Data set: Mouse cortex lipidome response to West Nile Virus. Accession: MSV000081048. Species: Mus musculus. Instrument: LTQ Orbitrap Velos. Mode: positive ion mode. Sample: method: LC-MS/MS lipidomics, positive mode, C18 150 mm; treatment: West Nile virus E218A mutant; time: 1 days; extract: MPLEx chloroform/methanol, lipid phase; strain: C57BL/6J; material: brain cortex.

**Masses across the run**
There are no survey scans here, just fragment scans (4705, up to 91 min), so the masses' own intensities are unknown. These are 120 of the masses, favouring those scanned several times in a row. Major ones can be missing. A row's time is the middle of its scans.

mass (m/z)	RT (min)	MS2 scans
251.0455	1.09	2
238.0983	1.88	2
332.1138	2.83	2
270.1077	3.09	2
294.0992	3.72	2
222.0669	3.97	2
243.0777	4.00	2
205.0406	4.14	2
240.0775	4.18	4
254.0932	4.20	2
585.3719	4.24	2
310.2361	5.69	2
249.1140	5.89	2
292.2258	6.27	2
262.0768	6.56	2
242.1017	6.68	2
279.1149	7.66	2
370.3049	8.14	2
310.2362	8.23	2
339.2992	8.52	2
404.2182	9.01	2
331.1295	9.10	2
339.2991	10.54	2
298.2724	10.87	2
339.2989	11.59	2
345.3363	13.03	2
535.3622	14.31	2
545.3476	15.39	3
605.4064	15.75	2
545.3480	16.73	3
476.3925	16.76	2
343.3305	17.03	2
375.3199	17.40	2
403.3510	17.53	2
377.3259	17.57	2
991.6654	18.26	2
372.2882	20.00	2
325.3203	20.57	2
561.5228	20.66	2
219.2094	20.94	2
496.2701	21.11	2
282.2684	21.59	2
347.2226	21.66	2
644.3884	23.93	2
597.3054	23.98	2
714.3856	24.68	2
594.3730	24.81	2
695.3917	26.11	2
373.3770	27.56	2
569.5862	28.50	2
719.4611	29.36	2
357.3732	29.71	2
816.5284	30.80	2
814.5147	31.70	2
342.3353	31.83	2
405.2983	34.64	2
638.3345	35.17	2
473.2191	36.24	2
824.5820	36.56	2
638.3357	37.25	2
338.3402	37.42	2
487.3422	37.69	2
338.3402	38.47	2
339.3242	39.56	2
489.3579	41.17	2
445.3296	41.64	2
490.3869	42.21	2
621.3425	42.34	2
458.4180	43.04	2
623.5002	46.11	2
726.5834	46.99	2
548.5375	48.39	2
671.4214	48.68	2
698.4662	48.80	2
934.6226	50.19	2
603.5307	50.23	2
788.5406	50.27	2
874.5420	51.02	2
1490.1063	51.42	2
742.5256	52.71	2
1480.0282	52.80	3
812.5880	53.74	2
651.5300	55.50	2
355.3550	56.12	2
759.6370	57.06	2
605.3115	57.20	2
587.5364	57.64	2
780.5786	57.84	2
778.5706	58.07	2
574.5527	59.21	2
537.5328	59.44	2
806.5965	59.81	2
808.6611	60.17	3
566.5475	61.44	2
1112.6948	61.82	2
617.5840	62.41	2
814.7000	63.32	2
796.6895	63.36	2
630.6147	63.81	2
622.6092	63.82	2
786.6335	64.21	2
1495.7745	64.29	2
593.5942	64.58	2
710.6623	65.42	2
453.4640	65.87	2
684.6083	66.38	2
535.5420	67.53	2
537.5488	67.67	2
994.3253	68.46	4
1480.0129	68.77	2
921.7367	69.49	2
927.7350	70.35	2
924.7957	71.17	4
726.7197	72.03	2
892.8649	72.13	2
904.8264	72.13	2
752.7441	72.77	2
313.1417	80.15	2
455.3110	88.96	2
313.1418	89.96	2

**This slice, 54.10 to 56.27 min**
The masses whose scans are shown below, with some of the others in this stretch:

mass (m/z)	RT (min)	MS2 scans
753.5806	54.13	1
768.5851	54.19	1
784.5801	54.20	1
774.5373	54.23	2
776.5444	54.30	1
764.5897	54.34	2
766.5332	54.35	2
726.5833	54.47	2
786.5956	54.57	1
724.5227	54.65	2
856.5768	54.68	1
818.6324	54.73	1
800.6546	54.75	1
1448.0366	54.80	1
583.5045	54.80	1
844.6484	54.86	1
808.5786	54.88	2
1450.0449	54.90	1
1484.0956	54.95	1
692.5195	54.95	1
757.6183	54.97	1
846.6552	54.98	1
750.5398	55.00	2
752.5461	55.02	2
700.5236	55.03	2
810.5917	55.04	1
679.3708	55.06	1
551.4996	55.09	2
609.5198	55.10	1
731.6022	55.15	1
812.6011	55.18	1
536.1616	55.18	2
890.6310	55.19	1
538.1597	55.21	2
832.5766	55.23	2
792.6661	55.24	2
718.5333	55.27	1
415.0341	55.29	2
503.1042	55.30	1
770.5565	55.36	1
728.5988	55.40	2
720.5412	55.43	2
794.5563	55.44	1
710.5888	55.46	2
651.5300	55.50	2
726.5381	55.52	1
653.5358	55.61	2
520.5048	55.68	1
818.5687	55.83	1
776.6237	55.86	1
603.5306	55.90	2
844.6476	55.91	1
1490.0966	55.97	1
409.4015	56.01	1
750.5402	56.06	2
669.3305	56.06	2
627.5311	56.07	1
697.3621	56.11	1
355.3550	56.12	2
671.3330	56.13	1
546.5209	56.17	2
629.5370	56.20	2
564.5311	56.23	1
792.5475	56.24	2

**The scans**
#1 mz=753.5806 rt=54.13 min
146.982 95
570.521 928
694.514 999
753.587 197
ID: Lipid SM 36:1;O2 (C41H83N2O6P, [M+Na]+); chains and positions are not fixed. Estimated probability 0.98.
Annotated peaks:
146.982 C2H5NaO4P+
694.514 C38H74NNaO6P+ (loss of C3H9N)
753.587 precursor

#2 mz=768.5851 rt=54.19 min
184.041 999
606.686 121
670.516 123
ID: Best ion formula, uncertain: C44H83NO7P+.

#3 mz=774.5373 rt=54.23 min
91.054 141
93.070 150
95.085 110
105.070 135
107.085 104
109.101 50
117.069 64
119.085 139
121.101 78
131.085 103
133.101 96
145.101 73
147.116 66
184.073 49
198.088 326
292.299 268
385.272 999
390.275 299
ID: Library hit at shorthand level: PE O-40:8 | C45H76NO7P | [M+H]+.
Annotated peaks:
91.054 C7H7+
93.070 C7H9+
95.085 C7H11+
105.070 C8H9+
107.085 C8H11+
109.101 C8H13+
117.069 C9H9+
119.085 C9H11+
121.101 C9H13+
131.085 C10H11+
133.101 C10H13+
145.101 C11H13+
147.116 C11H15+
184.073 C5H15NO4P+
198.088 C6H17NO4P+
292.299 C20H38N+
385.272 C25H37O3+
390.275 C20H41NO4P+

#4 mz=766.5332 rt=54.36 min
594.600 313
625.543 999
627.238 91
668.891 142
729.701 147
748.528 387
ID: Lipid PE 38:5 (C43H76NO8P, [M+H]+); chains and positions are not fixed. A better scan would help confirm this. Estimated probability 0.92.
Annotated peaks:
748.528 C43H75NO7P+ (loss of H2O)

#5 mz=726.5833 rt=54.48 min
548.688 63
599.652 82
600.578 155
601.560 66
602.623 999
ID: Ion C42H80NO8+, likely [M+H]+ of C42H79NO8; structure open. A better scan would help confirm this. Estimated probability 0.93.

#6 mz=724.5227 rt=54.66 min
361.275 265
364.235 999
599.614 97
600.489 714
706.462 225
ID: Best ion formula, uncertain: C41H75NO7P+. Estimated probability 0.81. Likely class: Glycerophospholipids. A better scan would help confirm this.
Annotated peaks:
361.275 C26H35N+•

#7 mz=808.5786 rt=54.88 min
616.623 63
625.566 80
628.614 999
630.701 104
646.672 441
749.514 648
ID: Best ion formula, uncertain: C44H84NNaO8P+.

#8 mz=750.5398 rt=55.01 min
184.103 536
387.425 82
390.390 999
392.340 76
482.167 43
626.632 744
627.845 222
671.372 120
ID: Best ion formula, uncertain: C43H77NO7P+. A better scan would help confirm this.

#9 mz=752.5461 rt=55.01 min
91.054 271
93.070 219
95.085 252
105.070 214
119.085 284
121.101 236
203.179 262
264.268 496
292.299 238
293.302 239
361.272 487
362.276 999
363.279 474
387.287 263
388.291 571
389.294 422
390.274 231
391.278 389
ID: Best ion formula, uncertain: C43H77NO7P+. The selected precursor is its M+2 isotope peak. Estimated probability 0.86.

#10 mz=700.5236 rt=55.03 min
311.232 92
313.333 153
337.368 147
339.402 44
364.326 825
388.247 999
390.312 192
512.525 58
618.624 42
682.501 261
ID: Best ion formula, uncertain: C39H75NO7P+.

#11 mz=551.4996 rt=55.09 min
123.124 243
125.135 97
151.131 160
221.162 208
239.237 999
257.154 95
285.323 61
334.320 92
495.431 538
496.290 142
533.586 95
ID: Best ion formula, uncertain: C35H67O4+.

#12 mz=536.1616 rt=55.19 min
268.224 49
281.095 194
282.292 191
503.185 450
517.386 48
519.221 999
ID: Reads as siloxane background ion. A better scan would help confirm this. Estimated probability 0.93.

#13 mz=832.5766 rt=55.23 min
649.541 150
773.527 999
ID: Best ion formula, uncertain: C46H84NNaO8P+. A better scan would help confirm this. Estimated probability 0.71.
Annotated peaks:
773.527 C43H77NNaO7P+•

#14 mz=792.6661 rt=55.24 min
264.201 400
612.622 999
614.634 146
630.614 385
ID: Best ion formula, uncertain: C48H90NO7+.

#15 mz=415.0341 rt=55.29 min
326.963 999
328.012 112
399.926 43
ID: Reads as inorganic or metal-containing ion. A better scan would help confirm this. Estimated probability 0.78.

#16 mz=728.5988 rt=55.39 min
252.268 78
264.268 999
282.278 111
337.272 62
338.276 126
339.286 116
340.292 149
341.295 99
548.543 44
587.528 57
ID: HexCer 18:1;O2/18:0, C42H81NO8, [M+H]+; hexosylceramide by its class-specific fragments.
Annotated peaks:
252.268 C17H34N+
264.268 C18H34N+
282.278 C18H36NO+
337.272 C21H37O3+

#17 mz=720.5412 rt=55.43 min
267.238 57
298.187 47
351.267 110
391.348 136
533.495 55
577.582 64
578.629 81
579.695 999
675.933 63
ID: Best ion formula, uncertain: C39H77NO8P+. The selected precursor is its M+2 isotope peak.

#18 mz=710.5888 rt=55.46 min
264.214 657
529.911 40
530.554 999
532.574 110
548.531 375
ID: Best ion formula, uncertain: C42H80NO7+. A better scan would help confirm this.

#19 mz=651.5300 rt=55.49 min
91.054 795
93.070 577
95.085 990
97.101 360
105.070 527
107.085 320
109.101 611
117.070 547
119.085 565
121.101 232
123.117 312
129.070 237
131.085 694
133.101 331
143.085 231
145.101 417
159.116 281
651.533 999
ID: Ion C43H71O4+, likely [M+H-H2O]+ of C43H72O5; structure open. Estimated probability 0.95.
Annotated peaks:
91.054 C7H7+
93.070 C7H9+
95.085 C7H11+
97.101 C7H13+
105.070 C8H9+
107.085 C8H11+
109.101 C8H13+
117.070 C9H9+
119.085 C9H11+
121.101 C9H13+
123.117 C9H15+
129.070 C10H9+
131.085 C10H11+
133.101 C10H13+
143.085 C11H11+
145.101 C11H13+
159.116 C12H15+
651.533 precursor

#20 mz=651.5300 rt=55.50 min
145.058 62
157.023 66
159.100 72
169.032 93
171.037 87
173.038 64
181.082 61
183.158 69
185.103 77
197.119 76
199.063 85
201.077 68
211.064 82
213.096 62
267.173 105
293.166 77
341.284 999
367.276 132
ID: Ion C43H71O4+, likely [M+H-H2O]+ of C43H72O5; structure open. Estimated probability 0.88. Likely class: Glycerolipids. A better scan would help confirm this.
Annotated peaks:
159.100 C8H15O3+
267.173 C19H23O+
341.284 C24H37O+

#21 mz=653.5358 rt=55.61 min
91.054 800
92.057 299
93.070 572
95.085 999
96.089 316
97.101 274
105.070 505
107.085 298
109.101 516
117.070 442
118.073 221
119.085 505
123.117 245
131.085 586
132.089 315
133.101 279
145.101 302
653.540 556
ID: Small ions: 145.101 C11H13+, 133.101 C10H13+, 131.085 C10H11+, 123.117 C9H15+, 119.085 C9H11+, 117.070 C9H9+, 109.101 C8H13+, 107.085 C8H11+, 105.070 C8H9+, 97.101 C7H13+, 95.085 C7H11+, 93.070 C7H9+, 91.054 C7H7+. Possible markers: 91.054 (benzyl or tropylium).

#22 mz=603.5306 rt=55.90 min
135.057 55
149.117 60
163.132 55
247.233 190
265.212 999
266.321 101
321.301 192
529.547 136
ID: Composition C39H71O4+; not identified further. A better scan would help confirm this. Much of the strong signal is not assigned to this ion.

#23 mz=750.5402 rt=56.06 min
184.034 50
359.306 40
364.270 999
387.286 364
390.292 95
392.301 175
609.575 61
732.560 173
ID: Best ion formula, uncertain: C43H77NO7P+.

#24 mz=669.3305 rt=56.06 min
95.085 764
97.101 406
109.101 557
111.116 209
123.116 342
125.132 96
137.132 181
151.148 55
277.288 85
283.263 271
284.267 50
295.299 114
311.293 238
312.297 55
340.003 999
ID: Small ions: 151.148 C11H19+, 137.132 C10H17+, 125.132 C9H17+, 123.116 C9H15+, 111.116 C8H15+, 109.101 C8H13+, 97.101 C7H13+, 95.085 C7H11+.

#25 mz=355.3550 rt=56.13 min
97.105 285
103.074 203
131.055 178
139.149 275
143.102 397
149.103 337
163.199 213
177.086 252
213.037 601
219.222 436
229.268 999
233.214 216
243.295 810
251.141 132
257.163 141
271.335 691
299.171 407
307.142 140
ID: Composition C23H47O2+; not identified further. A better scan would help confirm this. Much of the strong signal is not assigned to this ion.

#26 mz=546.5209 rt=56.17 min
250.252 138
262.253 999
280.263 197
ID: Tentatively the lipid Cer 36:2;O2 (C36H69NO3, [M+H-H2O]+). Estimated probability 0.63.
Annotated peaks:
250.252 C17H32N+
262.253 C18H32N+
280.263 C18H34NO+

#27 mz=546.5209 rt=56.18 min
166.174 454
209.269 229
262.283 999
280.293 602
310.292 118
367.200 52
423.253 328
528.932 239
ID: Composition C36H68NO2+; not identified further. A better scan would help confirm this. Much of the strong signal is not assigned to this ion.

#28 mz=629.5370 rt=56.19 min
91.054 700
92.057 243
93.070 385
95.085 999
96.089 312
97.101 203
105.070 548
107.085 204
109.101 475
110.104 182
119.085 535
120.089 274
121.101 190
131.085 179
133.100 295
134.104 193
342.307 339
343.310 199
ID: Small ions: 133.100 C10H13+, 131.085 C10H11+, 121.101 C9H13+, 119.085 C9H11+, 109.101 C8H13+, 107.085 C8H11+, 105.070 C8H9+, 97.101 C7H13+, 95.085 C7H11+, 93.070 C7H9+, 91.054 C7H7+. Possible markers: 91.054 (benzyl or tropylium).

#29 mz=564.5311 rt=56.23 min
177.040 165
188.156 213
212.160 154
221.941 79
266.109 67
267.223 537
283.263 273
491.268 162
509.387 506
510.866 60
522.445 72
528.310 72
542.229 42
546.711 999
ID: Composition C36H70NO3+; not identified further. A better scan would help confirm this.

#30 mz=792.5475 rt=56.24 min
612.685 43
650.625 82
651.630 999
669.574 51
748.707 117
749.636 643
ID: Best ion formula, uncertain: C45H79NO8P+. A better scan would help confirm this. Much of the strong signal is not assigned to this ion.

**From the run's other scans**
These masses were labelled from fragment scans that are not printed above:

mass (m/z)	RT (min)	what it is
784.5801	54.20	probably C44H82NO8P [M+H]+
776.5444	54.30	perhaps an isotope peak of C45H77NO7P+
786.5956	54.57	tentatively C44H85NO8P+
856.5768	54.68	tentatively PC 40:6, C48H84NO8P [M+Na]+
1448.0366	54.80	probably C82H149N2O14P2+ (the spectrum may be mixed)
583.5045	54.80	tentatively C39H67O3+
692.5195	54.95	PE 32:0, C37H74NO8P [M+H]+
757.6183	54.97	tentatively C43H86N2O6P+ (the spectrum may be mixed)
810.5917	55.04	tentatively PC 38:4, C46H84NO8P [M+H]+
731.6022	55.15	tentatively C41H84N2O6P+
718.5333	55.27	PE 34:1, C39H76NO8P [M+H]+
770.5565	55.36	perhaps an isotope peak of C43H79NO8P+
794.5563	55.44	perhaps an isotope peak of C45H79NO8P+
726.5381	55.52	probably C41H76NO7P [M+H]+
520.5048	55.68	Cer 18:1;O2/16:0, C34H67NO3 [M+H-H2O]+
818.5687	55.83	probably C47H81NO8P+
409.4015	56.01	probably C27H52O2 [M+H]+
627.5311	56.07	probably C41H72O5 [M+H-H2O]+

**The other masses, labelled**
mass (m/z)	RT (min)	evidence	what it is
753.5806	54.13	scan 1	SM 36:1;O2, C41H83N2O6P [M+Na]+
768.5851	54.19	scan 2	tentatively C44H83NO7P+
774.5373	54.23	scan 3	putatively PE O-40:8, C45H76NO7P [M+H]+
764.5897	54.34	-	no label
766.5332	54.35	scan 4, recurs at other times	likely PE 38:5, C43H76NO8P [M+H]+ (perhaps background, or a peak's tail)
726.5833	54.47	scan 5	probably C42H79NO8 [M+H]+
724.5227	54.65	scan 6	tentatively C41H75NO7P+
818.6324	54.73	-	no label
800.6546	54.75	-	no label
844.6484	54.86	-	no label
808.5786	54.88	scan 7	tentatively C44H84NNaO8P+
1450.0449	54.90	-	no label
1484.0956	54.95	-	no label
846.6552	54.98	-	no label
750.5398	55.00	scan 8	tentatively C43H77NO7P+
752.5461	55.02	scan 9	perhaps an isotope peak of C43H77NO7P+
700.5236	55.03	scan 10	tentatively C39H75NO7P+
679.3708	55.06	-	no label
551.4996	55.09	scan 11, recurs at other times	tentatively C35H67O4+ (perhaps background, or a peak's tail)
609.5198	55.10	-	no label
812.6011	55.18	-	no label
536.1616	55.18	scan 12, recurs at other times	probably a siloxane background ion (perhaps background, or a peak's tail)
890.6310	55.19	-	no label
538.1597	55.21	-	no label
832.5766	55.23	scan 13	tentatively C46H84NNaO8P+
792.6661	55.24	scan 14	tentatively C48H90NO7+
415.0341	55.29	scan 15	probably an inorganic or metal-containing ion
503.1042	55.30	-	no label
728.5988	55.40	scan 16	HexCer 18:1;O2/18:0, C42H81NO8 [M+H]+
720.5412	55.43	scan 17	perhaps an isotope peak of C39H77NO8P+
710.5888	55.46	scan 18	tentatively C42H80NO7+
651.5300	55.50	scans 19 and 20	probably C43H72O5 [M+H-H2O]+
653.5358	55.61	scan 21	no label
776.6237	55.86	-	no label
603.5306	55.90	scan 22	probably C39H71O4+ (the spectrum may be mixed)
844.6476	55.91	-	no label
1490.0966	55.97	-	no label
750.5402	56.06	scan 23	tentatively C43H77NO7P+
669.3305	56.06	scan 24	no label
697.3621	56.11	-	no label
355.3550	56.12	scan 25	probably C23H47O2+ (the spectrum may be mixed)
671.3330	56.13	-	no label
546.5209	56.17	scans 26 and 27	tentatively Cer 36:2;O2, C36H69NO3 [M+H-H2O]+
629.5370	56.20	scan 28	no label
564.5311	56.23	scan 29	probably C36H70NO3+
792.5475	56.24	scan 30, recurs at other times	tentatively C45H79NO8P+ (the spectrum may be mixed) (perhaps background, or a peak's tail)